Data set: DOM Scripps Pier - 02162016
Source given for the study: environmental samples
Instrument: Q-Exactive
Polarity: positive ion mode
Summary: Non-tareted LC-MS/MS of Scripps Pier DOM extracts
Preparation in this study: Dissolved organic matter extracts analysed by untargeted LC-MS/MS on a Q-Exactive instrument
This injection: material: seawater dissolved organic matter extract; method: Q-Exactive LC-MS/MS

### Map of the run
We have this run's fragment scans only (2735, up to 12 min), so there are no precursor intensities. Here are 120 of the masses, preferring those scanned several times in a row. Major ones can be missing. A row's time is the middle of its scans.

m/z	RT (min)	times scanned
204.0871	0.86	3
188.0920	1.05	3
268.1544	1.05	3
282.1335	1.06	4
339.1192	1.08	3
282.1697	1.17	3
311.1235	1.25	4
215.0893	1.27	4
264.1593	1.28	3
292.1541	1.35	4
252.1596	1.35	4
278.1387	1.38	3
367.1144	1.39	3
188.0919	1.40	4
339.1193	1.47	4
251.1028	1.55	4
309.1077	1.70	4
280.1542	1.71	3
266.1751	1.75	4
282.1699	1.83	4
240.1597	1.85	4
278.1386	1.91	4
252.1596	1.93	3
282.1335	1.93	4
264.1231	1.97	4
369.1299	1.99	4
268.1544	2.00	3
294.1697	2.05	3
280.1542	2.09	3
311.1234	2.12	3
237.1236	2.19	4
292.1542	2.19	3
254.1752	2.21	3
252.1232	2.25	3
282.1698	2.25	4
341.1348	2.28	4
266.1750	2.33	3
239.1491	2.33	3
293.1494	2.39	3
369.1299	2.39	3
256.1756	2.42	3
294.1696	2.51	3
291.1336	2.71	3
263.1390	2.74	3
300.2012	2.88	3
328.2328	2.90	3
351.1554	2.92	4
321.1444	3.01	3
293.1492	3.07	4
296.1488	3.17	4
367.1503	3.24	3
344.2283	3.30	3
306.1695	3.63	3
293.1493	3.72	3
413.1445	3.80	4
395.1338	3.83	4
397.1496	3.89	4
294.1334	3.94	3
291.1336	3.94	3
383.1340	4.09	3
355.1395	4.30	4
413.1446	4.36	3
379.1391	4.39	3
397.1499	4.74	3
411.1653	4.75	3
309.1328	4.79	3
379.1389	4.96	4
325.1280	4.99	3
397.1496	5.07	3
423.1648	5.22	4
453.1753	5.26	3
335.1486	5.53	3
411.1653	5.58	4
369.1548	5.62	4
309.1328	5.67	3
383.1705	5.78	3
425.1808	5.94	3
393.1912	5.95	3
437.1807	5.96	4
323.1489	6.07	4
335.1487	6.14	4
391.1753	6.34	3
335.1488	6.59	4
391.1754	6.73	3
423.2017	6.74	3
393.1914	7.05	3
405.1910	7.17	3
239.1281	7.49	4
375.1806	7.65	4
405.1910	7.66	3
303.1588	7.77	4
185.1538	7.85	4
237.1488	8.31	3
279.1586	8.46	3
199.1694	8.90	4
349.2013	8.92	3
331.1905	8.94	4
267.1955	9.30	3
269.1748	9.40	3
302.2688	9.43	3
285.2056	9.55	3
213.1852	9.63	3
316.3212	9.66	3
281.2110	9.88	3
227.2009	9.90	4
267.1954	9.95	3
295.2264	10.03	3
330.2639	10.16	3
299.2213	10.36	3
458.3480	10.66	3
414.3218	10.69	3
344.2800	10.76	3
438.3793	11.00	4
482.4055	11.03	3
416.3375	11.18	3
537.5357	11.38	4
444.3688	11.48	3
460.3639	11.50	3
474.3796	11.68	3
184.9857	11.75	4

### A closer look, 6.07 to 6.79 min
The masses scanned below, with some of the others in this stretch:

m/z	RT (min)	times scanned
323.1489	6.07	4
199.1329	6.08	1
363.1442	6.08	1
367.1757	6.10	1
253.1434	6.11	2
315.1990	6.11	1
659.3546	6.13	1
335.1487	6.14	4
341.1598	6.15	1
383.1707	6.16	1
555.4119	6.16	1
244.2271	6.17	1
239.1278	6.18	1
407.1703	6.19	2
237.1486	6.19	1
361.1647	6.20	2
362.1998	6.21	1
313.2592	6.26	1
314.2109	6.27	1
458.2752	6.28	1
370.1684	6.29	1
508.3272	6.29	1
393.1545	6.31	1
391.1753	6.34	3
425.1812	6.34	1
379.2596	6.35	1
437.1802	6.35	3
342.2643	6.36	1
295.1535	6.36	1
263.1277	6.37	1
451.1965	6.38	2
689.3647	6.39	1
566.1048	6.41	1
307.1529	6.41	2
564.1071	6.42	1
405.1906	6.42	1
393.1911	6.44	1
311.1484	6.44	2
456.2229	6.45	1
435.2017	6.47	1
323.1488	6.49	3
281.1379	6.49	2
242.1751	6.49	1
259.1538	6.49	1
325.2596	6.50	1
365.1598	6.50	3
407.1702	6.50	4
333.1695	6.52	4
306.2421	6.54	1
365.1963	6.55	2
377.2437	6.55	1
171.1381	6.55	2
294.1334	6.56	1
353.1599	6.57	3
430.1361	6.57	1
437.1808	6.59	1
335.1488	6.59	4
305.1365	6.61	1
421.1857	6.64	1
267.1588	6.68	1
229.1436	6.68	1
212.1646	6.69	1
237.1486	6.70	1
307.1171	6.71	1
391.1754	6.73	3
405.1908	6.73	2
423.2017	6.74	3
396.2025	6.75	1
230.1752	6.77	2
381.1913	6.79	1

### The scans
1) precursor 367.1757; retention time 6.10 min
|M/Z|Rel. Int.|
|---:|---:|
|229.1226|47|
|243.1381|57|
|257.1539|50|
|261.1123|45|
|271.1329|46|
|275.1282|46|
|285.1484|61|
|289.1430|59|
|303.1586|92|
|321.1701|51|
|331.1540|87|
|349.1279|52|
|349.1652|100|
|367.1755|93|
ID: Ion formula C19H27O7+; adduct and structure open. Confidence 1.00.
Annotated peaks: 229.1226 = C15H17O2+; 243.1381 = C16H19O2+; 257.1539 = C17H21O2+; 261.1123 = C15H17O4+; 271.1329 = C17H19O3+; 275.1282 = C16H19O4+ (loss of C3H8O3); 285.1484 = C18H21O3+; 289.1430 = C17H21O4+ (loss of C2H6O3); 303.1586 = C18H23O4+ (loss of CH2O2 + H2O); 321.1701 = C18H25O5+ (loss of CH2O2); 331.1540 = C19H23O5+ (loss of 2 H2O); 349.1652 = C19H25O6+ (loss of H2O); 367.1755 = C19H27O7+ precursor

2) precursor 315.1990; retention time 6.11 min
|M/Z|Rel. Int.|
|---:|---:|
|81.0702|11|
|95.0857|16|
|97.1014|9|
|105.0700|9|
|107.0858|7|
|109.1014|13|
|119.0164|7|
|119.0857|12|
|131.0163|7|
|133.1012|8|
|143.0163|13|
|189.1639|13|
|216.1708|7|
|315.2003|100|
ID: Ranked ion formulas (unconfirmed): C17H31O3S+ 0.68. If C17H31O3S+: assigned product ions: 189.1639 C14H21+, 143.0163 C6H7O2S+, 133.1012 C10H13+, 131.0163 C5H7O2S+, 119.0857 C9H11+, 119.0164 C4H7O2S+, 109.1014 C8H13+, 107.0858 C8H11+, 105.0700 C8H9+, 97.1014 C7H13+, 95.0857 C7H11+, 81.0702 C6H9+. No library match.

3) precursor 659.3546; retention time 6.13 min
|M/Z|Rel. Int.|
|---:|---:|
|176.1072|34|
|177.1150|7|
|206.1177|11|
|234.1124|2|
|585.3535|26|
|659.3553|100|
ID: Losses from the precursor: C2H2O3 to 585.3535. Ranked ion formulas (unconfirmed): C35H51N2O10+ 0.21. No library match.

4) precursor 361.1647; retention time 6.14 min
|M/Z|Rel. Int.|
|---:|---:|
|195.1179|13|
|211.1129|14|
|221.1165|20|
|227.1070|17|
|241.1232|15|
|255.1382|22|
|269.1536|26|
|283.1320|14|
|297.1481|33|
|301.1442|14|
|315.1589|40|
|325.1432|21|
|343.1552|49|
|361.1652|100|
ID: Ion formula C20H25O6+; adduct and structure open. Confidence 1.00.
Annotated peaks: 195.1179 = C15H15+; 211.1129 = C15H15O+; 227.1070 = C15H15O2+; 241.1232 = C16H17O2+; 255.1382 = C17H19O2+; 269.1536 = C18H21O2+ (loss of C2H4O4); 297.1481 = C19H21O3+ (loss of CH2O2 + H2O); 301.1442 = C18H21O4+ (loss of C2H4O2); 315.1589 = C19H23O4+ (loss of CH2O2); 325.1432 = C20H21O4+ (loss of 2 H2O); 343.1552 = C20H23O5+ (loss of H2O); 361.1652 = C20H25O6+ precursor

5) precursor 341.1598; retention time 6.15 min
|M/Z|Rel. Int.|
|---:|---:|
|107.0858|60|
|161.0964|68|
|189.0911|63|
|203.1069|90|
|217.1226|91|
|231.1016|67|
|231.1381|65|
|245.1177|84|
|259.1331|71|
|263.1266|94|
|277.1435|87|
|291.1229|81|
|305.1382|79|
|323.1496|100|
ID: C17H25O7+; most likely C17H24O7 as [M+H]+. No structure assigned. Confidence 0.95.
Annotated peaks: 107.0858 = C8H11+; 161.0964 = C11H13O+; 189.0911 = C12H13O2+; 203.1069 = C13H15O2+; 217.1226 = C14H17O2+; 231.1016 = C14H15O3+; 231.1381 = C15H19O2+; 245.1177 = C15H17O3+; 259.1331 = C16H19O3+; 277.1435 = C16H21O4+ (loss of CH2O2 + H2O); 291.1229 = C16H19O5+; 305.1382 = C17H21O5+ (loss of 2 H2O); 323.1496 = C17H23O6+ (loss of H2O)

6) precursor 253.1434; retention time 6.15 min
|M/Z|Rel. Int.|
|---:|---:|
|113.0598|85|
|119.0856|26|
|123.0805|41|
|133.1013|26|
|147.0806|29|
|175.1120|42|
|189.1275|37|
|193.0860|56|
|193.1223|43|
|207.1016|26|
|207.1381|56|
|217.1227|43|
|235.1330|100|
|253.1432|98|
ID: Ion formula C14H21O4+; adduct and structure open. Confidence 1.00.
Annotated peaks: 113.0598 = C6H9O2+; 119.0856 = C9H11+; 123.0805 = C8H11O+; 133.1013 = C10H13+; 147.0806 = C10H11O+; 175.1120 = C12H15O+ (loss of C2H6O3); 189.1275 = C13H17O+ (loss of CH2O2 + H2O); 193.0860 = C11H13O3+ (loss of C3H8O); 193.1223 = C12H17O2+ (loss of C2H4O2); 207.1016 = C12H15O3+ (loss of C2H6O); 207.1381 = C13H19O2+ (loss of CH2O2); 217.1227 = C14H17O2+ (loss of 2 H2O); 235.1330 = C14H19O3+ (loss of H2O); 253.1432 = C14H21O4+ precursor

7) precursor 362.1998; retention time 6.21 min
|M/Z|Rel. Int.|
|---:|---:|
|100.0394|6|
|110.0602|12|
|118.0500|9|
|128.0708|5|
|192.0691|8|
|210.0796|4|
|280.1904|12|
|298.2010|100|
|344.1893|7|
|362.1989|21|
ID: C17H32NO5S+; most likely C17H31NO5S as [M+H]+. No structure assigned. Another ion of the same compound would help confirm this. Confidence 0.75.
Annotated peaks: 100.0394 = C4H6NO2+; 110.0602 = C6H8NO+; 118.0500 = C4H8NO3+; 128.0708 = C6H10NO2+; 192.0691 = C7H14NO3S+; 210.0796 = C7H16NO4S+; 280.1904 = C16H26NO3+; 298.2010 = C16H28NO4+ (loss of CH4OS); 344.1893 = C17H30NO4S+ (loss of H2O); 362.1989 = C17H32NO5S+ precursor

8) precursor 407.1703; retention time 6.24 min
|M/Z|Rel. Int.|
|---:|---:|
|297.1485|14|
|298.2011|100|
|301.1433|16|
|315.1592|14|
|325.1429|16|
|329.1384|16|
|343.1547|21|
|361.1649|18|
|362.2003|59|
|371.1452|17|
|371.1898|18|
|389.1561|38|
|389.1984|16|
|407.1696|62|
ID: C21H27O8+; most likely C21H26O8 as [M+H]+. No structure assigned.

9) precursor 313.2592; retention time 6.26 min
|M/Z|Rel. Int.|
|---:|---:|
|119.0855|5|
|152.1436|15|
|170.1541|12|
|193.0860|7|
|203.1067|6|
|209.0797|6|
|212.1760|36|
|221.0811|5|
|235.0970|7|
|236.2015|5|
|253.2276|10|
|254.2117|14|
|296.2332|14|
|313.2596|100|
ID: Losses from the precursor: NH3 to 296.2332. Ranked ion formulas (unconfirmed): C16H33N4O2+ 0.80. Top candidate: [M+H]+ of C16H32N4O2. If C16H33N4O2+: assigned ions: 296.2332 C16H30N3O2+, 254.2117 C15H28NO2+, 253.2276 C15H29N2O+, 236.2015 C15H26NO+, 212.1760 C11H22N3O+, 170.1541 C10H20NO+, 152.1436 C10H18N+, 119.0855 C9H11+. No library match.

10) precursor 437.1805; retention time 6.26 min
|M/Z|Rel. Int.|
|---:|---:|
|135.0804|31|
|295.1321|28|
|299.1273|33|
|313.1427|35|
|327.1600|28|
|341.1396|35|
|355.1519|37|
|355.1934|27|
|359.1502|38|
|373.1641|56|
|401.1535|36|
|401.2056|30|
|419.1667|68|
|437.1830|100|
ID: C22H29O9+; most likely C22H28O9 as [M+H]+. No structure assigned. Confidence 0.84. Class: Prenol lipids.
Annotated peaks: 135.0804 = C9H11O+; 295.1321 = C19H19O3+; 299.1273 = C18H19O4+; 313.1427 = C19H21O4+; 327.1600 = C20H23O4+; 341.1396 = C20H21O5+; 359.1502 = C20H23O6+ (loss of C2H6O3); 373.1641 = C21H25O6+ (loss of CH2O2 + H2O); 437.1830 = C22H29O9+ precursor

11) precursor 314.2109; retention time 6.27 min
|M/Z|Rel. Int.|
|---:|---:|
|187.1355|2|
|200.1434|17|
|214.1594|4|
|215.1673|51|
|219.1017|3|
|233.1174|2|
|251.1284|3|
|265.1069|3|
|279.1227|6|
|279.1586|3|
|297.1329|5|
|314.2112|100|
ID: C20H28NO2+; most likely C20H27NO2 as [M+H]+. No structure assigned. Confidence 0.72.
Annotated peaks: 200.1434 = C14H18N+; 214.1594 = C15H20N+; 215.1673 = C15H21N+•; 314.2112 = C20H28NO2+ precursor

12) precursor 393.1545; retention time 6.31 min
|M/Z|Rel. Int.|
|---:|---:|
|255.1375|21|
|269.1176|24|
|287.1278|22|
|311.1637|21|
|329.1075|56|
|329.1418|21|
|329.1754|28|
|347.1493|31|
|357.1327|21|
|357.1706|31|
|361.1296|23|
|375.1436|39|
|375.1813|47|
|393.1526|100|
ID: Losses from the precursor: H2O to 375.1436, CH4O to 361.1296, 2 H2O to 357.1327, CH2O2 to 347.1493. Formula: undetermined. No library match.

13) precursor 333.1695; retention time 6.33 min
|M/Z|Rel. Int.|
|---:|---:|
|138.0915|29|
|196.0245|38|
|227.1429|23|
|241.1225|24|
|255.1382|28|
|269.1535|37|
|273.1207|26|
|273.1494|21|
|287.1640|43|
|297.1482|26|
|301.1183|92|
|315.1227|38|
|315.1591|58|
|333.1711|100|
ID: Ion formula C19H25O5+; adduct and structure open. Confidence 0.99.
Annotated peaks: 227.1429 = C16H19O+; 241.1225 = C16H17O2+ (loss of C3H8O3); 255.1382 = C17H19O2+ (loss of C2H6O3); 269.1535 = C18H21O2+ (loss of CH2O2 + H2O); 273.1494 = C17H21O3+ (loss of C2H4O2); 287.1640 = C18H23O3+ (loss of CH2O2); 297.1482 = C19H21O3+ (loss of 2 H2O); 315.1591 = C19H23O4+ (loss of H2O); 333.1711 = C19H25O5+ precursor

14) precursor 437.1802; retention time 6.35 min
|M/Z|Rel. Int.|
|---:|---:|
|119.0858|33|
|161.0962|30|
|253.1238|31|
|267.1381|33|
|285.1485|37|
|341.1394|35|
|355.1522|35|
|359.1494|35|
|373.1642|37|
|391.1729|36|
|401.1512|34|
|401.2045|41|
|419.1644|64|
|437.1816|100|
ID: C22H29O9+; most likely C22H28O9 as [M+H]+. No structure assigned. This scan alone may not settle the call. Confidence 0.89.
Annotated peaks: 119.0858 = C9H11+; 161.0962 = C11H13O+; 253.1238 = C17H17O2+; 267.1381 = C18H19O2+; 285.1485 = C18H21O3+; 341.1394 = C20H21O5+; 359.1494 = C20H23O6+ (loss of C2H6O3); 373.1642 = C21H25O6+ (loss of CH2O2 + H2O); 437.1816 = C22H29O9+ precursor

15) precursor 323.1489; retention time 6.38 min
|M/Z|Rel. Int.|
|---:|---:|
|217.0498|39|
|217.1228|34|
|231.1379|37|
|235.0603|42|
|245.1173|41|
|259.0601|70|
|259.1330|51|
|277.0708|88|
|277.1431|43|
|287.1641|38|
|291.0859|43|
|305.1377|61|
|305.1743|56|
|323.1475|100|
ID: C17H23O6+; most likely C17H22O6 as [M+H]+. No structure assigned. Confidence 0.83.
Annotated peaks: 217.1228 = C14H17O2+; 231.1379 = C15H19O2+ (loss of C2H4O4); 235.0603 = C12H11O5+ (loss of C5H12O); 245.1173 = C15H17O3+ (loss of C2H6O3); 259.1330 = C16H19O3+ (loss of CH2O2 + H2O); 277.1431 = C16H21O4+ (loss of CH2O2); 305.1377 = C17H21O5+ (loss of H2O); 323.1475 = C17H23O6+ precursor

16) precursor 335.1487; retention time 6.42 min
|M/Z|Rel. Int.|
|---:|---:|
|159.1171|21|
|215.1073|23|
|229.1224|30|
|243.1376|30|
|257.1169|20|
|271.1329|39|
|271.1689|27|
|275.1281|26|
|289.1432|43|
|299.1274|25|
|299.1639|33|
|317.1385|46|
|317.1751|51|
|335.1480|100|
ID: C18H23O6+; most likely C18H22O6 as [M+H]+. No structure assigned. Confidence 0.74.
Annotated peaks: 159.1171 = C12H15+; 215.1073 = C14H15O2+; 229.1224 = C15H17O2+; 243.1376 = C16H19O2+ (loss of C2H4O4); 257.1169 = C16H17O3+ (loss of C2H6O3); 271.1329 = C17H19O3+ (loss of CH2O2 + H2O); 275.1281 = C16H19O4+ (loss of C2H4O2); 289.1432 = C17H21O4+ (loss of CH2O2); 299.1274 = C18H19O4+ (loss of 2 H2O); 317.1385 = C18H21O5+ (loss of H2O); 335.1480 = C18H23O6+ precursor

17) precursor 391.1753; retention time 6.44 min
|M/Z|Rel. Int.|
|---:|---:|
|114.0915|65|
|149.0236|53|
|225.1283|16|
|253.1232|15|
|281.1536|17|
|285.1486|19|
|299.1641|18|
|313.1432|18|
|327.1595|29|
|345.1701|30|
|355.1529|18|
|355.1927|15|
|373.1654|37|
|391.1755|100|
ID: C21H27O7+; most likely C21H26O7 as [M+H]+. No structure assigned. Confidence 0.75.
Annotated peaks: 149.0236 = C8H5O3+; 225.1283 = C16H17O+; 253.1232 = C17H17O2+; 281.1536 = C19H21O2+; 285.1486 = C18H21O3+; 299.1641 = C19H23O3+ (loss of C2H4O4); 313.1432 = C19H21O4+ (loss of C2H6O3); 327.1595 = C20H23O4+ (loss of CH2O2 + H2O); 345.1701 = C20H25O5+ (loss of CH2O2); 373.1654 = C21H25O6+ (loss of H2O); 391.1755 = C21H27O7+ precursor

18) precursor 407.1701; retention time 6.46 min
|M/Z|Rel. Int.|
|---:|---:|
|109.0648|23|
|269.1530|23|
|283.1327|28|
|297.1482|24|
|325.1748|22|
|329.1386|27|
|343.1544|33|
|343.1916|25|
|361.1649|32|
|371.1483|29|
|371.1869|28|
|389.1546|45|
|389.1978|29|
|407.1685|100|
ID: C21H27O8+; most likely C21H26O8 as [M+H]+. No structure assigned. Confidence 0.84.
Annotated peaks: 109.0648 = C7H9O+; 269.1530 = C18H21O2+; 283.1327 = C18H19O3+; 297.1482 = C19H21O3+; 329.1386 = C19H21O5+ (loss of C2H6O3); 343.1544 = C20H23O5+ (loss of CH2O2 + H2O); 361.1649 = C20H25O6+ (loss of CH2O2); 371.1483 = C21H23O6+ (loss of 2 H2O); 407.1685 = C21H27O8+ precursor

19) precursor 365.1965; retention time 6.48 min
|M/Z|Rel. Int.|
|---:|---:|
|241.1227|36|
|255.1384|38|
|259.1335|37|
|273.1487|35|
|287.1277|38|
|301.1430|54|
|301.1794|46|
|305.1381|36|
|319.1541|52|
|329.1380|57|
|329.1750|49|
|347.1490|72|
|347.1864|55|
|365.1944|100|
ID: C20H29O6+; most likely C20H28O6 as [M+H]+. No structure assigned. Confidence 0.88.
Annotated peaks: 255.1384 = C17H19O2+; 259.1335 = C16H19O3+; 273.1487 = C17H21O3+ (loss of C3H8O3); 287.1277 = C17H19O4+; 301.1430 = C18H21O4+; 301.1794 = C19H25O3+ (loss of CH2O2 + H2O); 305.1381 = C17H21O5+ (loss of C3H8O); 319.1541 = C18H23O5+ (loss of C2H6O); 329.1750 = C20H25O4+ (loss of 2 H2O); 347.1864 = C20H27O5+ (loss of H2O); 365.1944 = C20H29O6+ precursor

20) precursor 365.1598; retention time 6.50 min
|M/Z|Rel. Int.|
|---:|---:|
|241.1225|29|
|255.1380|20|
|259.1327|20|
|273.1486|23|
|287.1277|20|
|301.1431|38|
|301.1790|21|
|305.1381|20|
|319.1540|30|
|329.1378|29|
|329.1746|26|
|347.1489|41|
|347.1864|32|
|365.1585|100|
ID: C19H25O7+; most likely C19H24O7 as [M+H]+. No structure assigned. Confidence 0.89.
Annotated peaks: 241.1225 = C16H17O2+; 255.1380 = C17H19O2+; 259.1327 = C16H19O3+; 273.1486 = C17H21O3+ (loss of C2H4O4); 287.1277 = C17H19O4+ (loss of C2H6O3); 301.1431 = C18H21O4+ (loss of CH2O2 + H2O); 305.1381 = C17H21O5+ (loss of C2H4O2); 319.1540 = C18H23O5+ (loss of CH2O2); 329.1378 = C19H21O5+ (loss of 2 H2O); 347.1489 = C19H23O6+ (loss of H2O); 365.1585 = C19H25O7+ precursor

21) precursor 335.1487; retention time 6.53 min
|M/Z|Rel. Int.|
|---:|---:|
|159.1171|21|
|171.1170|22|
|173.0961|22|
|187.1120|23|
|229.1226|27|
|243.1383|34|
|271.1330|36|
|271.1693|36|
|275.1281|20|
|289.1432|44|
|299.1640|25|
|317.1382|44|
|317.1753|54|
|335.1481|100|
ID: C18H23O6+; most likely C18H22O6 as [M+H]+. No structure assigned. Confidence 0.74.
Annotated peaks: 159.1171 = C12H15+; 171.1170 = C13H15+; 173.0961 = C12H13O+; 187.1120 = C13H15O+; 229.1226 = C15H17O2+; 243.1383 = C16H19O2+ (loss of C2H4O4); 271.1330 = C17H19O3+ (loss of CH2O2 + H2O); 275.1281 = C16H19O4+ (loss of C2H4O2); 289.1432 = C17H21O4+ (loss of CH2O2); 317.1382 = C18H21O5+ (loss of H2O); 335.1481 = C18H23O6+ precursor

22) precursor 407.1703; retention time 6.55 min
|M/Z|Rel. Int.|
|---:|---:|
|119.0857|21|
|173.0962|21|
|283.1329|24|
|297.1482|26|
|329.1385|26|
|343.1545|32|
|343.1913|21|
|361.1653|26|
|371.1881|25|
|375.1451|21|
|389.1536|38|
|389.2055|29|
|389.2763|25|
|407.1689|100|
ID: C21H27O8+; most likely C21H26O8 as [M+H]+. No structure assigned. Confidence 0.85.
Annotated peaks: 119.0857 = C9H11+; 173.0962 = C12H13O+; 283.1329 = C18H19O3+; 297.1482 = C19H21O3+; 329.1385 = C19H21O5+ (loss of C2H6O3); 343.1545 = C20H23O5+ (loss of CH2O2 + H2O); 361.1653 = C20H25O6+ (loss of CH2O2); 375.1451 = C20H23O7+ (loss of CH4O); 407.1689 = C21H27O8+ precursor

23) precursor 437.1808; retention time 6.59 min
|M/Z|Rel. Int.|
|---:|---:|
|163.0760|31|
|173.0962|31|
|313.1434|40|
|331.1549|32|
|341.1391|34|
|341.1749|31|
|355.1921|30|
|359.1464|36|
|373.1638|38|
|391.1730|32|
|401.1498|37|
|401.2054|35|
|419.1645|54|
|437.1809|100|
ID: Best ion formula, uncertain: C22H29O9+. Confidence 0.81.
Annotated peaks: 163.0760 = C10H11O2+; 173.0962 = C12H13O+; 313.1434 = C19H21O4+; 331.1549 = C19H23O5+; 341.1391 = C20H21O5+; 341.1749 = C21H25O4+ (loss of CH4O5); 373.1638 = C21H25O6+ (loss of CH2O2 + H2O); 437.1809 = C22H29O9+ precursor
Candidates for C22H28O9 [M+H]+, with the chance of each: holocanthone, CC(=O)OC1C(=O)OC2CC3C(C)=CC(=O)C(O)C3(C)C3C4(O)OCC23C1C(C)C4O: 37%; other: 63%

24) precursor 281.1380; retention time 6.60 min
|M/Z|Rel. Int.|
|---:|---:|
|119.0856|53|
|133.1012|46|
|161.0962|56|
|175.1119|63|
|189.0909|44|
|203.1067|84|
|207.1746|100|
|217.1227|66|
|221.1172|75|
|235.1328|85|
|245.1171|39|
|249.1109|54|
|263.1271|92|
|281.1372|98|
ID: C15H21O5+; most likely C15H20O5 as [M+H]+. No structure assigned. Confidence 0.84.
Annotated peaks: 119.0856 = C9H11+; 133.1012 = C10H13+; 161.0962 = C11H13O+; 175.1119 = C12H15O+; 189.0909 = C12H13O2+ (loss of C3H8O3); 203.1067 = C13H15O2+ (loss of C2H6O3); 217.1227 = C14H17O2+ (loss of CH2O2 + H2O); 221.1172 = C13H17O3+ (loss of C2H4O2); 235.1328 = C14H19O3+ (loss of CH2O2); 245.1171 = C15H17O3+ (loss of 2 H2O); 263.1271 = C15H19O4+ (loss of H2O); 281.1372 = C15H21O5+ precursor

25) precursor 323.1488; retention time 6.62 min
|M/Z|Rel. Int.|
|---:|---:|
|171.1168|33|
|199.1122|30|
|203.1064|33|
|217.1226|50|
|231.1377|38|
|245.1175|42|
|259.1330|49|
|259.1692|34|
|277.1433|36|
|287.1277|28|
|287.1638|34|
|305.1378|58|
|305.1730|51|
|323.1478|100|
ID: C17H23O6+; most likely C17H22O6 as [M+H]+. No structure assigned. Confidence 0.89.
Annotated peaks: 171.1168 = C13H15+; 199.1122 = C14H15O+; 203.1064 = C13H15O2+; 217.1226 = C14H17O2+; 231.1377 = C15H19O2+ (loss of C2H4O4); 245.1175 = C15H17O3+ (loss of C2H6O3); 259.1330 = C16H19O3+ (loss of CH2O2 + H2O); 277.1433 = C16H21O4+ (loss of CH2O2); 287.1277 = C17H19O4+ (loss of 2 H2O); 305.1378 = C17H21O5+ (loss of H2O); 323.1478 = C17H23O6+ precursor

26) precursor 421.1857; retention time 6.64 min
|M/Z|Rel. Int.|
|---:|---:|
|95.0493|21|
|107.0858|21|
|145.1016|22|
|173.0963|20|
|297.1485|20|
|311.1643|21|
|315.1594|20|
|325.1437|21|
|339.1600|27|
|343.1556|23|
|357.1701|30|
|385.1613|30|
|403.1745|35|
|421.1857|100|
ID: C22H29O8+; most likely C22H28O8 as [M+H]+. No structure assigned. Confidence 0.84.
Annotated peaks: 95.0493 = C6H7O+; 107.0858 = C8H11+; 145.1016 = C11H13+; 173.0963 = C12H13O+; 297.1485 = C19H21O3+; 311.1643 = C20H23O3+; 315.1594 = C19H23O4+; 325.1437 = C20H21O4+; 339.1600 = C21H23O4+; 343.1556 = C20H23O5+ (loss of C2H6O3); 357.1701 = C21H25O5+ (loss of CH2O2 + H2O); 403.1745 = C22H27O7+ (loss of H2O); 421.1857 = C22H29O8+ precursor
Candidates for C22H28O8 [M+H]+, with the chance of each: CC1CC12C(=O)C1=C(C(=O)C2O)C2(C)CCCC(C)(CC(=O)O)C2C(O)C1OC=O: 10%; other: 90%

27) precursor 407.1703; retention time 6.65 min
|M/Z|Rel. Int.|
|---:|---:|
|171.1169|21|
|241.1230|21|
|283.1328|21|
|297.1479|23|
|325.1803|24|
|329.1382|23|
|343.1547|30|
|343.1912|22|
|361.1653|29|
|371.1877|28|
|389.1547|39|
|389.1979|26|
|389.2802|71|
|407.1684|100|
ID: C21H27O8+; most likely C21H26O8 as [M+H]+. No structure assigned. Confidence 0.82.
Annotated peaks: 171.1169 = C13H15+; 241.1230 = C16H17O2+; 283.1328 = C18H19O3+; 297.1479 = C19H21O3+; 329.1382 = C19H21O5+ (loss of C2H6O3); 343.1547 = C20H23O5+ (loss of CH2O2 + H2O); 361.1653 = C20H25O6+ (loss of CH2O2); 407.1684 = C21H27O8+ precursor

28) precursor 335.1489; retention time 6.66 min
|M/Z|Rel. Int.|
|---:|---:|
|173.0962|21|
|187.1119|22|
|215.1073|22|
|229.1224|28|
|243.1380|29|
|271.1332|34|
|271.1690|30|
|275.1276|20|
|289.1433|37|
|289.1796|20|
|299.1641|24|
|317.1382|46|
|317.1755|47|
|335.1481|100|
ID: C18H23O6+; most likely C18H22O6 as [M+H]+. No structure assigned. Confidence 0.75.
Annotated peaks: 173.0962 = C12H13O+; 187.1119 = C13H15O+; 215.1073 = C14H15O2+; 229.1224 = C15H17O2+; 243.1380 = C16H19O2+ (loss of C2H4O4); 271.1332 = C17H19O3+ (loss of CH2O2 + H2O); 275.1276 = C16H19O4+ (loss of C2H4O2); 289.1433 = C17H21O4+ (loss of CH2O2); 317.1382 = C18H21O5+ (loss of H2O); 335.1481 = C18H23O6+ precursor

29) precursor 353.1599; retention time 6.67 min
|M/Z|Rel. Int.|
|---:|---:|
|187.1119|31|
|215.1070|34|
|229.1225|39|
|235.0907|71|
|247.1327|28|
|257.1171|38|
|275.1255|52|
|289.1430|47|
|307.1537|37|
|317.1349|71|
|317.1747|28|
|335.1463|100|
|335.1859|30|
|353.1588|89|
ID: C18H25O7+; most likely C18H24O7 as [M+H]+. No structure assigned. Confidence 0.87.
Annotated peaks: 187.1119 = C13H15O+; 215.1070 = C14H15O2+; 229.1225 = C15H17O2+; 247.1327 = C15H19O3+; 257.1171 = C16H17O3+; 289.1430 = C17H21O4+ (loss of CH2O2 + H2O); 307.1537 = C17H23O5+ (loss of CH2O2); 353.1588 = C18H25O7+ precursor

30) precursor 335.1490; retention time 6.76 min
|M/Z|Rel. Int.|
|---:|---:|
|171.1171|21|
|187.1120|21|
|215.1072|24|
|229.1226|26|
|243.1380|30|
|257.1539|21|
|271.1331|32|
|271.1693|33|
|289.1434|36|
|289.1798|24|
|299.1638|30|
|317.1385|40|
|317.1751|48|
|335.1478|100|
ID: Ion formula C18H23O6+; adduct and structure open. Confidence 0.99.
Annotated peaks: 171.1171 = C13H15+; 187.1120 = C13H15O+; 215.1072 = C14H15O2+; 229.1226 = C15H17O2+; 243.1380 = C16H19O2+ (loss of C2H4O4); 257.1539 = C17H21O2+ (loss of CH2O4); 271.1331 = C17H19O3+ (loss of CH2O2 + H2O); 289.1434 = C17H21O4+ (loss of CH2O2); 317.1385 = C18H21O5+ (loss of H2O); 335.1478 = C18H23O6+ precursor

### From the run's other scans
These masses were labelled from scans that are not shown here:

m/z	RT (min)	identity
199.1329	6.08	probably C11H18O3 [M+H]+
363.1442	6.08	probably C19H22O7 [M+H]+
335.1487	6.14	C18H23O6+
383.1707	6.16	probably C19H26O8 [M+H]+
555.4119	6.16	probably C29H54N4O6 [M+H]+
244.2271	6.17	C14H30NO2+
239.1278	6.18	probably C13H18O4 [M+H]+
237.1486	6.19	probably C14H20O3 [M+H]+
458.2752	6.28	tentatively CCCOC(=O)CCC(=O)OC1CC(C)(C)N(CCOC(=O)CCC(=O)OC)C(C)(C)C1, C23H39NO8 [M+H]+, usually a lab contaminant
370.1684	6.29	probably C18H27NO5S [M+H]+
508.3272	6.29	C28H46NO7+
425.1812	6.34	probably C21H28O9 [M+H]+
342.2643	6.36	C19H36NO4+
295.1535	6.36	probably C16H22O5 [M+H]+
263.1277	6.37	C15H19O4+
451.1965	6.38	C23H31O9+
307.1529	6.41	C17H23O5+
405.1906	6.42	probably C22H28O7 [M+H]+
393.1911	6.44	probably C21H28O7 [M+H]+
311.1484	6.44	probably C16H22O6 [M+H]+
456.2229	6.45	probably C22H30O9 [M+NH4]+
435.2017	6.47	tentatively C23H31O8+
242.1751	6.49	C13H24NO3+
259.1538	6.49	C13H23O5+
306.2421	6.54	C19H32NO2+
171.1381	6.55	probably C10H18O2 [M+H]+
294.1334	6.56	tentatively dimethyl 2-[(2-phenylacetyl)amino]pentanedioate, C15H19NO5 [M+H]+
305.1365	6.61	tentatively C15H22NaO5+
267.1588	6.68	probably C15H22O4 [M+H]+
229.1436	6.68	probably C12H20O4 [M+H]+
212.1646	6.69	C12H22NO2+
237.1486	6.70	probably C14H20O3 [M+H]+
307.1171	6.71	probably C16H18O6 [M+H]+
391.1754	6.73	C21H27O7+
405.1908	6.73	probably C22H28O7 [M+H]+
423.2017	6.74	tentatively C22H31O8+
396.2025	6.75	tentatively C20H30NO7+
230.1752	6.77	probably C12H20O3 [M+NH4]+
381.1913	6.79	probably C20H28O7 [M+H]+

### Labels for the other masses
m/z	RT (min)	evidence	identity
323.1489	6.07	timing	probably [M+H-H2O]+ of the molecule that gives 341.1598 (C17H24O7)
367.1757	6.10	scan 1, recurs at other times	C19H27O7+ (perhaps background, or a peak's tail)
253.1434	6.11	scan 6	C14H21O4+
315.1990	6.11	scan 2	no label
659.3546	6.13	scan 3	no label
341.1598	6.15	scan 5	probably C17H24O7 [M+H]+
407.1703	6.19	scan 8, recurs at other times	probably C21H26O8 [M+H]+ (perhaps background, or a peak's tail)
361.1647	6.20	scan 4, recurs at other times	C20H25O6+ (perhaps background, or a peak's tail)
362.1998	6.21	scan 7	probably C17H31NO5S [M+H]+
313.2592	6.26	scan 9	no label
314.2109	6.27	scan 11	probably C20H27NO2 [M+H]+
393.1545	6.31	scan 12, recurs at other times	no label (perhaps background, or a peak's tail)
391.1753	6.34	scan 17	probably C21H26O7 [M+H]+
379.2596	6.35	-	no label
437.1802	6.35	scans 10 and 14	probably C22H28O9 [M+H]+
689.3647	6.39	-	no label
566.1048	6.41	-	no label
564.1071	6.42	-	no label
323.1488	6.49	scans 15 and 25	probably C17H22O6 [M+H]+
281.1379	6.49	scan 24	probably C15H20O5 [M+H]+
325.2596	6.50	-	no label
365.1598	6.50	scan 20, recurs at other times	probably C19H24O7 [M+H]+ (perhaps background, or a peak's tail)
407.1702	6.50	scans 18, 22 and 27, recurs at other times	probably C21H26O8 [M+H]+ (perhaps background, or a peak's tail)
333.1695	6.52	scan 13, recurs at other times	C19H25O5+ (perhaps background, or a peak's tail)
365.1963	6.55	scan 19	probably C20H28O6 [M+H]+
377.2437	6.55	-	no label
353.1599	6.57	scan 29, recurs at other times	probably C18H24O7 [M+H]+ (perhaps background, or a peak's tail)
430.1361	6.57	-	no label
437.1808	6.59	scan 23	tentatively C22H29O9+
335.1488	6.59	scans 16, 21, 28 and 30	probably C18H22O6 [M+H]+
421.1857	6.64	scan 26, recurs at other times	probably C22H28O8 [M+H]+ (perhaps background, or a peak's tail)

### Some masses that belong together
- At 6.15 min, 2 masses probably come from one molecule, C17H24O7: 341.1598 [M+H]+ and 323.1489 [M+H-H2O]+.